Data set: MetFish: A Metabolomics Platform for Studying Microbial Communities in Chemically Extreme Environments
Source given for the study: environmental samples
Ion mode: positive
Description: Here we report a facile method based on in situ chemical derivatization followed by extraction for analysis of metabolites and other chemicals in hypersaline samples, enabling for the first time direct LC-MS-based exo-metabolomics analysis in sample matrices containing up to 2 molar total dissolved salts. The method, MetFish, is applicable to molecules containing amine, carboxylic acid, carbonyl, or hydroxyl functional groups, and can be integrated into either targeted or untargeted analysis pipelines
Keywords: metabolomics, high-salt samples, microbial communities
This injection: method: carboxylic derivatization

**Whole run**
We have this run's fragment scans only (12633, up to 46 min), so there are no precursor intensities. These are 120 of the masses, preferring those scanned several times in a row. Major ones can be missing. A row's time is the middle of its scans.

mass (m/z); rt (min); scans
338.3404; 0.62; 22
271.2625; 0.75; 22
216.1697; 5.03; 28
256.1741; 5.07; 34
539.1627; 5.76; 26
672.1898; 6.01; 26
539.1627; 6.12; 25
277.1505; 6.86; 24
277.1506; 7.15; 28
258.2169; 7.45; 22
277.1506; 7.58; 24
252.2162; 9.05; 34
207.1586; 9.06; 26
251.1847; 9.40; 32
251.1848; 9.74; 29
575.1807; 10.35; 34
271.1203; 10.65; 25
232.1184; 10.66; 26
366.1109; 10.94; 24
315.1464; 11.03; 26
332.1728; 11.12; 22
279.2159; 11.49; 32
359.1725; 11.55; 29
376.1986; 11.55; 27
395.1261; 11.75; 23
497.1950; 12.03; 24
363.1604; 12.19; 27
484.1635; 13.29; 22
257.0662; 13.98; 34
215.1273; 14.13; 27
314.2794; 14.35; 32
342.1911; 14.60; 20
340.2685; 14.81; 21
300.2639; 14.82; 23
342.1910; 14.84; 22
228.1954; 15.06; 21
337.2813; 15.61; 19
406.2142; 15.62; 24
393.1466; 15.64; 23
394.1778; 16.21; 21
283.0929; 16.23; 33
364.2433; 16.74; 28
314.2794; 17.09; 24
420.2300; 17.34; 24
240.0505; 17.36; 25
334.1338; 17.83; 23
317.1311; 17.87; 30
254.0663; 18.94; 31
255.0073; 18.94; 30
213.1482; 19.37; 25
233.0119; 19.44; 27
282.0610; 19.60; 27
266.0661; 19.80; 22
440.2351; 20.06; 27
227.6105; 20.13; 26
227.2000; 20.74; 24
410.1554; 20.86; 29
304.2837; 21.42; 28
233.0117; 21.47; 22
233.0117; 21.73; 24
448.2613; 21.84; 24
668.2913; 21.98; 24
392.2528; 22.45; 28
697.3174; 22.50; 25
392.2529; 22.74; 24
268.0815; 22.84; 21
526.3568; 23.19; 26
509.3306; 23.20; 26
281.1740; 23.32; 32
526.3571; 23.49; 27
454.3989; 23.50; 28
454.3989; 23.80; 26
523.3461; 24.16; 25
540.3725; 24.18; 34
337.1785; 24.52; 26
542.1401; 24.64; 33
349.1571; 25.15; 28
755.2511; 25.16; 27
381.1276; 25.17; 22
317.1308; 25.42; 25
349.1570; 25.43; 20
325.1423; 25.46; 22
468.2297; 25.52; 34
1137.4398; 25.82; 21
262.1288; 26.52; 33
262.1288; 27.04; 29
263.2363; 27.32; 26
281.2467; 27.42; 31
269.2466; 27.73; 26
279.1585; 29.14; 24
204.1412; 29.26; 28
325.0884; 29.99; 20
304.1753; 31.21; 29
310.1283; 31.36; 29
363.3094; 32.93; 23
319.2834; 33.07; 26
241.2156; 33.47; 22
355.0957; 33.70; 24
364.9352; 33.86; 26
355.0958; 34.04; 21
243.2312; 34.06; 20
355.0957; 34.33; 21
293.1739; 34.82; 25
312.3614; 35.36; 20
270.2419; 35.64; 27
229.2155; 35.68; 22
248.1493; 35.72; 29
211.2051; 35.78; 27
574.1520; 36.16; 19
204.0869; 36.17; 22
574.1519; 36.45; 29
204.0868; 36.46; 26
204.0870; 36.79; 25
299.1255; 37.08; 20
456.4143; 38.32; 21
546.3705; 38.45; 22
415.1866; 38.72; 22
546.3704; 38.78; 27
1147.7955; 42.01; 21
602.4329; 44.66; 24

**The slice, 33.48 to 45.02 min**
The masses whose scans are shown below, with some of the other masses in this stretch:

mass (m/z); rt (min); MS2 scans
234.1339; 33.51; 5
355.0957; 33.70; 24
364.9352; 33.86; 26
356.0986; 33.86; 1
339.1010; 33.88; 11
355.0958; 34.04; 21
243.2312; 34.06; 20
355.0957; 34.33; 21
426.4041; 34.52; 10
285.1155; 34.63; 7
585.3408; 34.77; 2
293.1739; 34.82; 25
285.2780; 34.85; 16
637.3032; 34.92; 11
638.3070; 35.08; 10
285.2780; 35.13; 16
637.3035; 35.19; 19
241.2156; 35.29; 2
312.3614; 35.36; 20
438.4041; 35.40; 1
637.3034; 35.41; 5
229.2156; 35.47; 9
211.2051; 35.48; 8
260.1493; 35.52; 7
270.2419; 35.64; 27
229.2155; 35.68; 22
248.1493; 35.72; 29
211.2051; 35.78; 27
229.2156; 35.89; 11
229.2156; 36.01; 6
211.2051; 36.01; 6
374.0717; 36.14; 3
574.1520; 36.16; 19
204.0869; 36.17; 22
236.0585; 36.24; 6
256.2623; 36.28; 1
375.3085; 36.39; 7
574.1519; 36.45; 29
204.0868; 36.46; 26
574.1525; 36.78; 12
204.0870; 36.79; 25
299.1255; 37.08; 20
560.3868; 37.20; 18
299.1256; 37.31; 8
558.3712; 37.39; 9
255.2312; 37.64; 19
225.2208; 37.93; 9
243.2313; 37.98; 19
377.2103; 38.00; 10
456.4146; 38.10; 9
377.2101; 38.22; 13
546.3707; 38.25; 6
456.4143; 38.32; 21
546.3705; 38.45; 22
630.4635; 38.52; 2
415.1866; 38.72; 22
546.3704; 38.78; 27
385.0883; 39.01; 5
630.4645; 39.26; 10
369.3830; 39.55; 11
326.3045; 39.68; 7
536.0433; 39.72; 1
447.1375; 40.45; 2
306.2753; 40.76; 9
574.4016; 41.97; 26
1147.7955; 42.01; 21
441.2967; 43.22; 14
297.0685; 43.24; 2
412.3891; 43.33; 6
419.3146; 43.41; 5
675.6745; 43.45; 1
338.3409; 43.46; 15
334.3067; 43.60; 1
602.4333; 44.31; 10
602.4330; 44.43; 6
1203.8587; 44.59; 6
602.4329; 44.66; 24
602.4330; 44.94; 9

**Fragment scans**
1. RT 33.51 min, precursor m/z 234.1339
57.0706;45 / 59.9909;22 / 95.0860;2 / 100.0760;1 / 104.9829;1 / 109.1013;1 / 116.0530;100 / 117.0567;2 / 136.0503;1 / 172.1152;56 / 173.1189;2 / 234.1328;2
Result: Likely formula C11H23NS2 ([M+H]+, ion C11H24NS2+). Estimated probability 0.98.
Structure candidates for C11H23NS2 [M+H]+, most likely first: ethyl N,N-dibutylcarbamodithioate, CCCCN(CCCC)C(=S)SCC: 0.43; ethyl N,N-bis(2-methylpropyl)carbamodithioate, CCSC(=S)N(CC(C)C)CC(C)C: 0.13; none of these: 0.44
Assigned peaks: 234.1328 precursor; 172.1152 C9H18NS+ loss of C2H6S; 116.0530 C5H10NS+ loss of C6H14S; 59.9909 CH2NS+ loss of C10H22S; 57.0706 C4H9+ loss of C7H15NS2

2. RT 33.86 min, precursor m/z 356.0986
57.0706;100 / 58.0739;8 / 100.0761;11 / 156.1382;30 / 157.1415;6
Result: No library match. Ranked ion formulas (unconfirmed): C12H22NO9S+, score 0.15. Fragments with one fitting formula: 100.0761 C5H10NO+, 57.0706 C4H9+.

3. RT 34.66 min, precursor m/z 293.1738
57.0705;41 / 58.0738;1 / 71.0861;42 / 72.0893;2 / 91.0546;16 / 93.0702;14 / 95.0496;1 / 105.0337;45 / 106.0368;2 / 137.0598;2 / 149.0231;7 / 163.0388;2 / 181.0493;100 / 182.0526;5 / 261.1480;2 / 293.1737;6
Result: Tentatively 4-O-(2-ethylhexyl) 1-O-methyl benzene-1,4-dicarboxylate, CCCCC(CC)COC(=O)c1ccc(C(=O)OC)cc1 or a related isomer (C17H24O4, [M+H]+). Estimated probability 0.51.
Structure candidates for C17H24O4 [M+H]+, most likely first: 4-O-(2-ethylhexyl) 1-O-methyl benzene-1,4-dicarboxylate, CCCCC(CC)COC(=O)c1ccc(C(=O)OC)cc1: 0.25; 1-O-methyl 4-O-octyl benzene-1,4-dicarboxylate, CCCCCCCCOC(=O)c1ccc(C(=O)OC)cc1: 0.18; none of these: 0.57
Assigned peaks: 293.1737 precursor; 181.0493 C9H9O4+ loss of C8H16; 149.0231 C8H5O3+ loss of C9H20O; 105.0337 C7H5O+ loss of C10H20O3; 93.0702 C7H9+; 91.0546 C7H7+; 71.0861 C5H11+; 57.0705 C4H9+

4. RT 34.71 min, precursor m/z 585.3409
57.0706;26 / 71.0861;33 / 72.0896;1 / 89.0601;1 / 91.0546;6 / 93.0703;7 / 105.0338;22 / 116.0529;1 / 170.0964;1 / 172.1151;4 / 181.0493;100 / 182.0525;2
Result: Comes out with scan 3, and the two masses fit one molecule, C17H24O4, as [M+H]+ there and [2M+H]+ here. That would make the ion C34H49O8+.
Assigned peaks: 181.0493 C9H9O4+; 105.0338 C7H5O+; 93.0703 C7H9+; 91.0546 C7H7+; 71.0861 C5H11+; 57.0706 C4H9+

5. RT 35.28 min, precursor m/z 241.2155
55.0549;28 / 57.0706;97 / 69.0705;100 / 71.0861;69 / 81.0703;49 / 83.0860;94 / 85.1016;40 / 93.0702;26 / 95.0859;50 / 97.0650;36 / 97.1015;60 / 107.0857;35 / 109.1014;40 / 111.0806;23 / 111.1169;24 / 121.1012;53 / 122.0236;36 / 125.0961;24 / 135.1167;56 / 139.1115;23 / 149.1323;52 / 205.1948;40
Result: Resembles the [M+H]+ spectrum of FA 14:1 (m/z 227.2006); the precursor differs by +CH2. That gives C15H28O2 ([M+H]+). Most simply one more CH2 (methylated form or homolog), position undetermined. The link is tentative.
Assigned peaks: 205.1948 C15H25+ loss of 2 H2O; 139.1115 C9H15O+ loss of C6H14O; 125.0961 C8H13O+ loss of C7H16O; 121.1012 C9H13+; 111.1169 C8H15+ loss of C7H14O2; 111.0806 C7H11O+ loss of C8H18O; 109.1014 C8H13+ loss of C7H16O2; 107.0857 C8H11+; 97.1015 C7H13+ loss of C8H16O2; 97.0650 C6H9O+ loss of C9H20O; 95.0859 C7H11+ loss of C8H18O2; 93.0702 C7H9+; 85.1016 C6H13+ loss of C9H16O2; 83.0860 C6H11+ loss of C9H18O2; 81.0703 C6H9+ loss of C9H20O2; 71.0861 C5H11+ loss of C10H18O2; 69.0705 C5H9+ loss of C10H20O2; 57.0706 C4H9+ loss of C11H20O2; 55.0549 C4H7+ loss of C11H22O2

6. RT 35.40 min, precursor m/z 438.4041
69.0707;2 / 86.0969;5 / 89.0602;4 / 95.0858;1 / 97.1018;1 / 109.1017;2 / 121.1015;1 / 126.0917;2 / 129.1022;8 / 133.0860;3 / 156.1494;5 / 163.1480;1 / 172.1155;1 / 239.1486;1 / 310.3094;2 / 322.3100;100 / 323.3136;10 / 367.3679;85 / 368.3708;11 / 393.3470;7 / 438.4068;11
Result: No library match. Ranked ion formulas (unconfirmed): C26H52N3O2+, score 0.22. Fragments with one fitting formula: 156.1494 C8H18N3+, 129.1022 C6H13N2O+, 86.0969 C5H12N+.

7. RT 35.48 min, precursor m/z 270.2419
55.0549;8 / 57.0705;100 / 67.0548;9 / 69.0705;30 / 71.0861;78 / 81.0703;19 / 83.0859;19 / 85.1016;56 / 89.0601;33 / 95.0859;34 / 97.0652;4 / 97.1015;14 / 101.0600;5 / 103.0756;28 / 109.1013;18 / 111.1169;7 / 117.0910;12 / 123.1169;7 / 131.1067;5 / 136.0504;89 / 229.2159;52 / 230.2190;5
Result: The ion is C16H32NO2+. Estimated probability 1.00.
Assigned peaks: 229.2159 C14H29O2+ loss of C2H3N; 131.1067 C7H15O2+ loss of C9H17N; 123.1169 C9H15+ loss of C7H17NO2; 117.0910 C6H13O2+ loss of C10H19N; 111.1169 C8H15+ loss of C8H17NO2; 109.1013 C8H13+ loss of C8H19NO2; 103.0756 C5H11O2+ loss of C11H21N; 101.0600 C5H9O2+ loss of C11H23N; 97.1015 C7H13+ loss of C9H19NO2; 95.0859 C7H11+ loss of C9H21NO2; 85.1016 C6H13+ loss of C10H19NO2; 83.0859 C6H11+ loss of C10H21NO2; 81.0703 C6H9+ loss of C10H23NO2; 71.0861 C5H11+ loss of C11H21NO2; 69.0705 C5H9+; 67.0548 C5H7+; 57.0705 C4H9+; 55.0549 C4H7+

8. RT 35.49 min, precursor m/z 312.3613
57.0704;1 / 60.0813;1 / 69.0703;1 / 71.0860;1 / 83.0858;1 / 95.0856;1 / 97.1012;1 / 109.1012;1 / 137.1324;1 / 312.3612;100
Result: The ion is C21H46N+. Estimated probability 0.99.
Assigned peaks: 312.3612 precursor; 97.1012 C7H13+; 83.0858 C6H11+; 71.0860 C5H11+; 69.0703 C5H9+; 60.0813 C3H10N+; 57.0704 C4H9+

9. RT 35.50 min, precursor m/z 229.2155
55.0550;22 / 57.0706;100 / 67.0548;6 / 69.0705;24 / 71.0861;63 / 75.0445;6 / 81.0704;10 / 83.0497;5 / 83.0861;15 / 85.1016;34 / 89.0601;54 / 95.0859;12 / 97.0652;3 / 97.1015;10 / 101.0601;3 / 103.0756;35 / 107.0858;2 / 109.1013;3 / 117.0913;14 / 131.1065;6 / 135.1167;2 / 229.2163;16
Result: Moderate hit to Myristic acid, CCCCCCCCCCCCCC(=O)O; C14H28O2 as [M+H]+. The formula is firmer than the structure. Shorthand FA 14:0. The spectrum does not separate it from FA 14:0.
Assigned peaks: 229.2163 precursor; 103.0756 C5H11O2+ loss of C9H18; 97.1015 C7H13+ loss of C7H16O2; 95.0859 C7H11+; 85.1016 C6H13+ loss of C8H16O2; 83.0861 C6H11+ loss of C8H18O2; 81.0704 C6H9+; 71.0861 C5H11+ loss of C9H18O2; 69.0705 C5H9+ loss of C9H20O2; 57.0706 C4H9+ loss of C10H20O2; 55.0550 C4H7+ loss of C10H22O2

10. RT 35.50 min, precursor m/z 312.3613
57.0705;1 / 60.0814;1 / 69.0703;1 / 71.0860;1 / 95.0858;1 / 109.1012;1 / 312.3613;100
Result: The ion is C21H46N+. Estimated probability 0.99.
Assigned peaks: 312.3613 precursor; 71.0860 C5H11+; 69.0703 C5H9+; 60.0814 C3H10N+; 57.0705 C4H9+

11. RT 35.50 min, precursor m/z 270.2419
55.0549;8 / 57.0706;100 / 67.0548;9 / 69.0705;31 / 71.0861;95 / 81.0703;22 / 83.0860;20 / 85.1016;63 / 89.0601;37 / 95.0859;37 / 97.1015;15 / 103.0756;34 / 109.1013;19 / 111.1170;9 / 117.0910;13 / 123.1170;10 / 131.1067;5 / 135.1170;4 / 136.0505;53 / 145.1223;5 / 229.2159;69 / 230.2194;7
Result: The ion is C16H32NO2+. Estimated probability 1.00.
Assigned peaks: 229.2159 C14H29O2+ loss of C2H3N; 145.1223 C8H17O2+ loss of C8H15N; 135.1170 C10H15+; 131.1067 C7H15O2+ loss of C9H17N; 123.1170 C9H15+ loss of C7H17NO2; 117.0910 C6H13O2+ loss of C10H19N; 111.1170 C8H15+ loss of C8H17NO2; 109.1013 C8H13+ loss of C8H19NO2; 103.0756 C5H11O2+ loss of C11H21N; 97.1015 C7H13+ loss of C9H19NO2; 95.0859 C7H11+ loss of C9H21NO2; 85.1016 C6H13+ loss of C10H19NO2; 83.0860 C6H11+ loss of C10H21NO2; 81.0703 C6H9+ loss of C10H23NO2; 71.0861 C5H11+ loss of C11H21NO2; 69.0705 C5H9+; 67.0548 C5H7+; 57.0706 C4H9+; 55.0549 C4H7+

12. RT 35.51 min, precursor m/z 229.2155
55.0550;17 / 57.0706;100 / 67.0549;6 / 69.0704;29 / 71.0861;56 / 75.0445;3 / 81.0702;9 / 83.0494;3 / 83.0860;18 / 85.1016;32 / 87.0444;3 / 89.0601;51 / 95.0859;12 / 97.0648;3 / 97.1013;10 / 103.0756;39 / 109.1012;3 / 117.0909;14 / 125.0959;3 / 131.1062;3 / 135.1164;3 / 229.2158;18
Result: Level 3: C14H28O2 | [M+H]+ | Myristic acid or isomer | CCCCCCCCCCCCCC(=O)O Shorthand FA 14:0. Alternative with the same formula: FA 14:0.
Assigned peaks: 229.2158 precursor; 103.0756 C5H11O2+ loss of C9H18; 97.1013 C7H13+ loss of C7H16O2; 95.0859 C7H11+; 85.1016 C6H13+ loss of C8H16O2; 83.0860 C6H11+ loss of C8H18O2; 81.0702 C6H9+; 71.0861 C5H11+ loss of C9H18O2; 69.0704 C5H9+ loss of C9H20O2; 57.0706 C4H9+ loss of C10H20O2; 55.0550 C4H7+ loss of C10H22O2

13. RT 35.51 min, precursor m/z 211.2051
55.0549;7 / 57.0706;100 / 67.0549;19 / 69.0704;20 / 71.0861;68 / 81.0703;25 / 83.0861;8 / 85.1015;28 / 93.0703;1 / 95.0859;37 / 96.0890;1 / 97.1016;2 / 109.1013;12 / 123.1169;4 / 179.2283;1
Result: Elutes with scan 9, and the two masses fit one molecule, C14H28O2, as [M+H]+ there and [M+H-H2O]+ here. So this ion is probably C14H27O+.
Assigned peaks: 109.1013 C8H13+ loss of C6H14O; 95.0859 C7H11+ loss of C7H16O; 85.1015 C6H13+ loss of C8H14O; 83.0861 C6H11+ loss of C8H16O; 81.0703 C6H9+ loss of C8H18O; 71.0861 C5H11+ loss of C9H16O; 69.0704 C5H9+ loss of C9H18O; 67.0549 C5H7+ loss of C9H20O; 57.0706 C4H9+ loss of C10H18O; 55.0549 C4H7+ loss of C10H20O

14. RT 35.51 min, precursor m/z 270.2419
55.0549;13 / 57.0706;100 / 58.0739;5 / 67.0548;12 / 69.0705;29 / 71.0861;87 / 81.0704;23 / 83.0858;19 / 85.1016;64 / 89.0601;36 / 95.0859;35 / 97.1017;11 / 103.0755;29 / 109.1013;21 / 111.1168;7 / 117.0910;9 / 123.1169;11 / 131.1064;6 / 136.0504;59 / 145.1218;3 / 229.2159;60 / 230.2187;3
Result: The ion is C16H32NO2+. Estimated probability 1.00.
Assigned peaks: 229.2159 C14H29O2+ loss of C2H3N; 131.1064 C7H15O2+ loss of C9H17N; 123.1169 C9H15+ loss of C7H17NO2; 117.0910 C6H13O2+ loss of C10H19N; 111.1168 C8H15+ loss of C8H17NO2; 109.1013 C8H13+ loss of C8H19NO2; 103.0755 C5H11O2+ loss of C11H21N; 97.1017 C7H13+ loss of C9H19NO2; 95.0859 C7H11+ loss of C9H21NO2; 85.1016 C6H13+ loss of C10H19NO2; 83.0858 C6H11+ loss of C10H21NO2; 81.0704 C6H9+ loss of C10H23NO2; 71.0861 C5H11+ loss of C11H21NO2; 69.0705 C5H9+; 67.0548 C5H7+; 57.0706 C4H9+; 55.0549 C4H7+

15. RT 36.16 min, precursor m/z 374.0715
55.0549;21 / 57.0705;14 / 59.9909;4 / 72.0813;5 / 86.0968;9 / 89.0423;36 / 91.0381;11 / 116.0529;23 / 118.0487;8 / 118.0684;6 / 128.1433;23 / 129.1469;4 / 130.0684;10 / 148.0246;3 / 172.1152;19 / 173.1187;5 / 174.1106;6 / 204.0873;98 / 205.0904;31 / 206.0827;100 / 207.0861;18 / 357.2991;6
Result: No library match. Formula: undetermined. Fragments with one fitting formula: 128.1433 C8H18N+, 86.0968 C5H12N+, 72.0813 C4H10N+, 57.0705 C4H9+, 55.0549 C4H7+.

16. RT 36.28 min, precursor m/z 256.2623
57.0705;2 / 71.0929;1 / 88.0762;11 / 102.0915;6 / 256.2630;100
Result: Tentatively Palmitamide, CCCCCCCCCCCCCCCC(N)=O or a related isomer (C16H33NO, [M+H]+). Estimated probability 0.57.
Structure candidates for C16H33NO [M+H]+, most likely first: Palmitamide, CCCCCCCCCCCCCCCC(N)=O: 0.48; 4-Dodecylmorpholine, CCCCCCCCCCCCN1CCOCC1: 0.35; none of these: 0.17
Assigned peaks: 256.2630 precursor; 102.0915 C5H12NO+ loss of C11H22; 88.0762 C4H10NO+ loss of C12H24; 57.0705 C4H9+ loss of C12H25NO

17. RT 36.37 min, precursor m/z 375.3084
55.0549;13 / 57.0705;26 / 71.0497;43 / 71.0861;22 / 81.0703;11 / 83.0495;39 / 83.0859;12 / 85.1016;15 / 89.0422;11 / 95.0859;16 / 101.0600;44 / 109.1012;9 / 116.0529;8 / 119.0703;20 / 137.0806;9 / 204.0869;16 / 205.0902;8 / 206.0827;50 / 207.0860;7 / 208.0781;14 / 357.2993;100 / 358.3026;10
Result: Likely formula C21H42O5 ([M+H]+, ion C21H43O5+). Estimated probability 0.97.
Structure candidates for C21H42O5 [M+H]+, most likely first: [3-hydroxy-2,2-bis(hydroxymethyl)propyl] hexadecanoate, CCCCCCCCCCCCCCCC(=O)OCC(CO)(CO)CO: 0.35; none of these: 0.65
Assigned peaks: 357.2993 C21H41O4+ loss of H2O; 137.0806 C5H13O4+; 119.0703 C5H11O3+; 109.1012 C8H13+; 101.0600 C5H9O2+; 95.0859 C7H11+; 85.1016 C6H13+; 83.0859 C6H11+; 83.0495 C5H7O+; 81.0703 C6H9+; 71.0861 C5H11+; 71.0497 C4H7O+; 57.0705 C4H9+; 55.0549 C4H7+

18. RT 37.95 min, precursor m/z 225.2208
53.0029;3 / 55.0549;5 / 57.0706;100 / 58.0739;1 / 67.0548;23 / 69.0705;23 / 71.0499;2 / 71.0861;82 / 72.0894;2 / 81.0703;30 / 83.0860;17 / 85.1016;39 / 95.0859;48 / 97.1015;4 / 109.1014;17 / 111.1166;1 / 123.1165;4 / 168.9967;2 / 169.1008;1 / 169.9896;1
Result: The ion is C15H29O+. Estimated probability 1.00. Likely class: Fatty Acyls.
Assigned peaks: 123.1165 C9H15+ loss of C6H14O; 109.1014 C8H13+ loss of C7H16O; 95.0859 C7H11+ loss of C8H18O; 85.1016 C6H13+ loss of C9H16O; 83.0860 C6H11+ loss of C9H18O; 81.0703 C6H9+ loss of C9H20O; 71.0861 C5H11+ loss of C10H18O; 69.0705 C5H9+ loss of C10H20O; 67.0548 C5H7+ loss of C10H22O; 57.0706 C4H9+ loss of C11H20O; 55.0549 C4H7+ loss of C11H22O

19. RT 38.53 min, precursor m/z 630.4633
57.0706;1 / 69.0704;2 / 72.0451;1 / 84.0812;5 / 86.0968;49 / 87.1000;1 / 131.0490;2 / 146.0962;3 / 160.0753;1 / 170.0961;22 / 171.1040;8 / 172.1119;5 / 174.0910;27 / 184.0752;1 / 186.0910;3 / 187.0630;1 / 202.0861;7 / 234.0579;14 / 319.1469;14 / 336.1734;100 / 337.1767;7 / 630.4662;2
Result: The ion is C37H64N3O3S+. Estimated probability 0.98.
Assigned peaks: 630.4662 precursor; 336.1734 C17H26N3O2S+; 319.1469 C17H23N2O2S+; 234.0579 C12H12NO2S+; 202.0861 C12H12NO2+; 174.0910 C11H12NO+; 172.1119 C12H14N+; 170.0961 C12H12N+; 86.0968 C5H12N+; 84.0812 C5H10N+

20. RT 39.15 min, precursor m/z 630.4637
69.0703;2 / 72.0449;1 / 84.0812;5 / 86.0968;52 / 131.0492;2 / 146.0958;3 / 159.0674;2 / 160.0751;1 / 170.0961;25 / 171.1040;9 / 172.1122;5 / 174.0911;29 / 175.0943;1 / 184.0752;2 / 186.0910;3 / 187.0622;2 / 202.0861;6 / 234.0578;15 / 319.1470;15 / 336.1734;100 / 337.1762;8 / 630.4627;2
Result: The ion is C37H64N3O3S+. Estimated probability 0.98.
Assigned peaks: 630.4627 precursor; 336.1734 C17H26N3O2S+; 319.1470 C17H23N2O2S+; 234.0578 C12H12NO2S+; 202.0861 C12H12NO2+; 174.0911 C11H12NO+; 172.1122 C12H14N+; 170.0961 C12H12N+; 86.0968 C5H12N+; 84.0812 C5H10N+

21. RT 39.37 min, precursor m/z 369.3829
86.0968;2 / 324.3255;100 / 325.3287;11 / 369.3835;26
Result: [M+H]+ of C23H48N2O; probably Stearamidopropyl dimethylamine, CCCCCCCCCCCCCCCCCC(=O)NCCCN(C)C or a near isomer. Estimated probability 0.78.
Assigned peaks: 369.3835 precursor; 324.3255 C21H42NO+ loss of C2H7N

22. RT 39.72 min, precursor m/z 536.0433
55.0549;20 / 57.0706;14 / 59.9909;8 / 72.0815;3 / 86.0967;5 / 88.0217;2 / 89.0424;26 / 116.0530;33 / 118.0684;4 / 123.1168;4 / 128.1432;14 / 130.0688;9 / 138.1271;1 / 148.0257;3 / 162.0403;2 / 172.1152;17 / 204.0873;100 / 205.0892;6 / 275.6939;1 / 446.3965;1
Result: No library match. Formula: undetermined. Fragments with one fitting formula: 128.1432 C8H18N+, 57.0706 C4H9+, 55.0549 C4H7+.

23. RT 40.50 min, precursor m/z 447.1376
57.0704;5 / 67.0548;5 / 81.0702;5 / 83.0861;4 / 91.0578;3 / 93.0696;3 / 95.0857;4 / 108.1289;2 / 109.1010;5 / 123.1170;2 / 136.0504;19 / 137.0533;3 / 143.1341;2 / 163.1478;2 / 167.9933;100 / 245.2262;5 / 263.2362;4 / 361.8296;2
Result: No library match. Formula: undetermined. Fragments with one fitting formula: 109.1010 C8H13+, 81.0702 C6H9+.

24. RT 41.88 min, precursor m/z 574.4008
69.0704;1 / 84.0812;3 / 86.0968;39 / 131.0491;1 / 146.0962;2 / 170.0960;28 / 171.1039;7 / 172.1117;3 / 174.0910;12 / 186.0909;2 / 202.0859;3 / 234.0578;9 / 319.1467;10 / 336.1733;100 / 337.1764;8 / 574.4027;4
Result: Likely formula C33H55N3O3S ([M+H]+, ion C33H56N3O3S+).

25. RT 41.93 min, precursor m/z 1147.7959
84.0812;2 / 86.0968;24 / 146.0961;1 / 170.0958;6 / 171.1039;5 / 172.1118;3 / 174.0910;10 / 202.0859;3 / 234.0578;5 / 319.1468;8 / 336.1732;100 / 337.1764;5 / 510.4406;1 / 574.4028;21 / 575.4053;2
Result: The ion is C66H111N6O6S2+. Estimated probability 0.91.
Structure candidates for C33H55N3O3S [2M+H]+, most likely first: CCCCCCCCCCCCCCCC(=O)NCCCCCNS(=O)(=O)c1cccc2c(N(C)C)cccc12 (in silico): 0.20; none of these: 0.80
Assigned peaks: 174.0910 C11H12NO+; 170.0958 C12H12N+; 86.0968 C5H12N+

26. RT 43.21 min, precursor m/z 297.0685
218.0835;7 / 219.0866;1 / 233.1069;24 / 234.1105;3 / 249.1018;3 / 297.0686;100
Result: Best formula C16H12N2O2S as [M+H]+; not identified further.
Assigned peaks: 297.0686 precursor; 249.1018 C16H13N2O+ loss of OS; 233.1069 C16H13N2+ loss of O2S; 218.0835 C15H10N2+•

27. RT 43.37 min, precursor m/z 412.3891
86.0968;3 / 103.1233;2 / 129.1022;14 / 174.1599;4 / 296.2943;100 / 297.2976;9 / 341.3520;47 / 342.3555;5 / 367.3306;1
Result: Best ion formula, uncertain: C24H50N3O2+. Estimated probability 0.88.
Assigned peaks: 341.3520 C21H45N2O+ loss of C3H5NO; 296.2943 C19H38NO+ loss of C5H12N2O; 129.1022 C6H13N2O+

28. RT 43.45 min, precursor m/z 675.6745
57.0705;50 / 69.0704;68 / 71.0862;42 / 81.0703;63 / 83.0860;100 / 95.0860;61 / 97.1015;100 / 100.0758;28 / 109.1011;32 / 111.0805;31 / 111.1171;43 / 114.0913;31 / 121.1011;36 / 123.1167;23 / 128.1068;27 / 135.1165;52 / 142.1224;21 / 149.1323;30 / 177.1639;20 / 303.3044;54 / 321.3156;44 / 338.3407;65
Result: The ion is C44H87N2O2+. Estimated probability 0.99. Likely class: Fatty Acyls.
Assigned peaks: 321.3156 C22H41O+; 303.3044 C22H39+; 177.1639 C13H21+; 149.1323 C11H17+; 142.1224 C8H16NO+; 135.1165 C10H15+; 128.1068 C7H14NO+; 123.1167 C9H15+; 121.1011 C9H13+; 114.0913 C6H12NO+; 111.1171 C8H15+; 111.0805 C7H11O+; 109.1011 C8H13+; 100.0758 C5H10NO+; 97.1015 C7H13+; 95.0860 C7H11+; 83.0860 C6H11+; 81.0703 C6H9+; 71.0862 C5H11+; 69.0704 C5H9+; 57.0705 C4H9+

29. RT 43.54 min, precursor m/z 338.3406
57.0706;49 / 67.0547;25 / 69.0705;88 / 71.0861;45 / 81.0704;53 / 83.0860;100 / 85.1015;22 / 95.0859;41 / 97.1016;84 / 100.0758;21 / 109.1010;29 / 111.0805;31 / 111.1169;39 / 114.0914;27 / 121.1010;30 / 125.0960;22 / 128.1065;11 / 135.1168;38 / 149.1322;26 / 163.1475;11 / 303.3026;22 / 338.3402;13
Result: [M+H]+ of FA 22:1 amide, C22H43NO; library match, given at the level the spectrum supports. The chain is known only by its carbons and double bonds.
Assigned peaks: 338.3402 precursor; 163.1475 C12H19+; 149.1322 C11H17+; 135.1168 C10H15+; 128.1065 C7H14NO+; 125.0960 C8H13O+; 121.1010 C9H13+; 114.0914 C6H12NO+; 111.1169 C8H15+; 111.0805 C7H11O+; 109.1010 C8H13+; 100.0758 C5H10NO+; 97.1016 C7H13+; 95.0859 C7H11+; 85.1015 C6H13+; 83.0860 C6H11+; 81.0704 C6H9+; 71.0861 C5H11+; 69.0705 C5H9+; 67.0547 C5H7+; 57.0706 C4H9+

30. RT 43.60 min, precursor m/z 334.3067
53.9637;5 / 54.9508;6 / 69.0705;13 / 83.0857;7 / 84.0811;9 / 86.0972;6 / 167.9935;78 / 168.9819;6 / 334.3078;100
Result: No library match. Formula: undetermined. Fragments with one fitting formula: 86.0972 C5H12N+, 84.0811 C5H10N+, 83.0857 C6H11+, 69.0705 C5H9+.

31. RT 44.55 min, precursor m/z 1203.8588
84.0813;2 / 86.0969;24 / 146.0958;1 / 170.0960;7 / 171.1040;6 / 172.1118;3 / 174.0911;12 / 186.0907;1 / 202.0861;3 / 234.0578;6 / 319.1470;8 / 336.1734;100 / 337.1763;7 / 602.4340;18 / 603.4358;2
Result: Best ion formula, uncertain: C70H119N6O6S2+. Estimated probability 0.76.
Structure candidates for C35H59N3O3S [2M+H]+, most likely first: CCCCCCCCCCCCCCCCCC(=O)NCCCCCNS(=O)(=O)c1cccc2c(N(C)C)cccc12 (in silico): 0.22; none of these: 0.78
Assigned peaks: 234.0578 C12H12NO2S+; 174.0911 C11H12NO+; 170.0960 C12H12N+; 86.0969 C5H12N+

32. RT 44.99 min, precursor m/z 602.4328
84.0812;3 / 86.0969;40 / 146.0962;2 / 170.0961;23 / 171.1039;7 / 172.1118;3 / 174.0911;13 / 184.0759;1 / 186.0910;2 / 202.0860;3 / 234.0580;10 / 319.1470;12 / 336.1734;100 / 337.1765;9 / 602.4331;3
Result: Likely formula C35H59N3O3S ([M+H]+, ion C35H60N3O3S+). Estimated probability 0.93. Likely class: Naphthalenes.
Structure candidates for C35H59N3O3S [M+H]+, most likely first: CCCCCCCCCCCCCCCCCC(=O)NCCCCCNS(=O)(=O)c1cccc2c(N(C)C)cccc12 (in silico): 0.21; none of these: 0.79
Assigned peaks: 602.4331 precursor; 336.1734 C17H26N3O2S+; 319.1470 C17H23N2O2S+; 234.0580 C12H12NO2S+; 174.0911 C11H12NO+; 170.0961 C12H12N+; 86.0969 C5H12N+

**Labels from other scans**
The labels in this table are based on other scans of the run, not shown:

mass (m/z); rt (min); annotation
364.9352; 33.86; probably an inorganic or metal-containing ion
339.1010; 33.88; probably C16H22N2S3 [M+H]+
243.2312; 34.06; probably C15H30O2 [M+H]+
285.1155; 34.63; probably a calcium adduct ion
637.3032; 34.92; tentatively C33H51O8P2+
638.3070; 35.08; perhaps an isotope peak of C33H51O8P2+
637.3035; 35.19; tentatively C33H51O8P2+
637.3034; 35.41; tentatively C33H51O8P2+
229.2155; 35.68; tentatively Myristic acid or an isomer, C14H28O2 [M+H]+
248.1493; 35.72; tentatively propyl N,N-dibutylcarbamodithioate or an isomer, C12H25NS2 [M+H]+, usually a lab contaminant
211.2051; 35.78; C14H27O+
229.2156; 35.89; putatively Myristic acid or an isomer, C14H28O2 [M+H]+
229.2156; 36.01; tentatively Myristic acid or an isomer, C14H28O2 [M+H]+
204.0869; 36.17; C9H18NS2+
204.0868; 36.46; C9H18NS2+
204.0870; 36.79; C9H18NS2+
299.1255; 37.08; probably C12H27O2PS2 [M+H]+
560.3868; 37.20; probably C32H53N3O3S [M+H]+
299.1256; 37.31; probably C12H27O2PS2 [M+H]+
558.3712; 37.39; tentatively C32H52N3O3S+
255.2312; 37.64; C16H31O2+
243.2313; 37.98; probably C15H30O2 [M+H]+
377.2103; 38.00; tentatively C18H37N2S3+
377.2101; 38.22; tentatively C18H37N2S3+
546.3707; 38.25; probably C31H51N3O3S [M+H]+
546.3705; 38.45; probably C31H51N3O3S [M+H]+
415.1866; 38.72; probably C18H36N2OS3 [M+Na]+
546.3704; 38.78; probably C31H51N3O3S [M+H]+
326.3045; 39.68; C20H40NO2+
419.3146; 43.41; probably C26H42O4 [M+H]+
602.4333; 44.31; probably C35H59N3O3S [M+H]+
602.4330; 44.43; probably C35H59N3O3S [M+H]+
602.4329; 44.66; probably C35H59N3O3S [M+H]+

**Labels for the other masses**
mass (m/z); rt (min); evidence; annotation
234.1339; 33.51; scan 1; probably C11H23NS2 [M+H]+
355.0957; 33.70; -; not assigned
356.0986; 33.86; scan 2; not assigned
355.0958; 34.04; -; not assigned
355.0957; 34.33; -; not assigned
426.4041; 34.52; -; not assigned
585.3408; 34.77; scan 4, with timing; probably [2M+H]+ of the molecule that gives 293.1739 (C17H24O4)
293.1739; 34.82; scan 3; tentatively 4-O-(2-ethylhexyl) 1-O-methyl benzene-1,4-dicarboxylate or an isomer, C17H24O4 [M+H]+
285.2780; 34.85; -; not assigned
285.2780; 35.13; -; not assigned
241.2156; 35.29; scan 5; probably C15H28O2 [M+H]+
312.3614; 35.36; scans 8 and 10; C21H46N+
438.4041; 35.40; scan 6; not assigned
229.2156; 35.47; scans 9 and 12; tentatively Myristic acid or an isomer, C14H28O2 [M+H]+
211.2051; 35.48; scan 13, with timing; probably [M+H-H2O]+ of the molecule that gives 229.2156 (tentatively Myristic acid or an isomer)
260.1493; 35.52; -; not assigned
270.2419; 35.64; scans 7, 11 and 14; C16H32NO2+
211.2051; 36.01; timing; probably [M+H-H2O]+ of the molecule that gives 229.2156 (tentatively Myristic acid or an isomer)
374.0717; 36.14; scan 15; not assigned
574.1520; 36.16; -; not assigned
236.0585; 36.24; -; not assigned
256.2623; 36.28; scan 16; tentatively Palmitamide or an isomer, C16H33NO [M+H]+, usually a lab contaminant
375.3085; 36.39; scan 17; probably C21H42O5 [M+H]+
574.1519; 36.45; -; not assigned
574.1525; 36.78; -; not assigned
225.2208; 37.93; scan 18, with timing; probably [M+H-H2O]+ of the molecule that gives 243.2313 (C15H30O2)
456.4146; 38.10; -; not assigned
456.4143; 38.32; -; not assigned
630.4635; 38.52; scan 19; C37H64N3O3S+
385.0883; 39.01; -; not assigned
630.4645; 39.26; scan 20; C37H64N3O3S+
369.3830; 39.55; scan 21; likely Stearamidopropyl dimethylamine or an isomer, C23H48N2O [M+H]+, usually a lab contaminant
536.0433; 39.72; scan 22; not assigned
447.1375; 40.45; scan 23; not assigned
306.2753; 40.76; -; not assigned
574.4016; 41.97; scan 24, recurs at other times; probably C33H55N3O3S [M+H]+ (perhaps background, or a peak's tail)
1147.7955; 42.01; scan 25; C66H111N6O6S2+
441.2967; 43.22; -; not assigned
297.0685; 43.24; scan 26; probably C16H12N2O2S [M+H]+
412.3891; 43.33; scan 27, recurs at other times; tentatively C24H50N3O2+ (perhaps background, or a peak's tail)
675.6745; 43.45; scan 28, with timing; probably [2M+H]+ of the molecule that gives 338.3409 (putatively FA 22:1 amide), usually a lab contaminant
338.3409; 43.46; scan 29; putatively FA 22:1 amide, C22H43NO [M+H]+, usually a lab contaminant
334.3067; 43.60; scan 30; not assigned
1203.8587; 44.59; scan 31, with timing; probably [2M+H]+ of the molecule that gives 602.4329 (C35H59N3O3S)
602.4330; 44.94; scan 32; probably C35H59N3O3S [M+H]+

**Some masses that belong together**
- At 34.82 min, 2 masses probably come from one molecule, tentatively 4-O-(2-ethylhexyl) 1-O-methyl benzene-1,4-dicarboxylate or an isomer (C17H24O4): 293.1739 [M+H]+ and 585.3408 [2M+H]+.
- At 35.47 min, 2 masses probably come from one molecule, tentatively Myristic acid or an isomer (C14H28O2): 229.2156 [M+H]+ and 211.2051 [M+H-H2O]+.
- At 36.01 min, 2 masses probably come from one molecule, tentatively Myristic acid or an isomer (C14H28O2): 229.2156 [M+H]+ and 211.2051 [M+H-H2O]+.
- At 37.98 min, 2 masses probably come from one molecule, C15H30O2: 243.2313 [M+H]+ and 225.2208 [M+H-H2O]+.
- At 43.46 min, 2 masses probably come from one molecule, putatively FA 22:1 amide (C22H43NO), usually a lab contaminant: 338.3409 [M+H]+ and 675.6745 [2M+H]+.
- At 44.66 min, 2 masses probably come from one molecule, C35H59N3O3S: 602.4329 [M+H]+ and 1203.8587 [2M+H]+.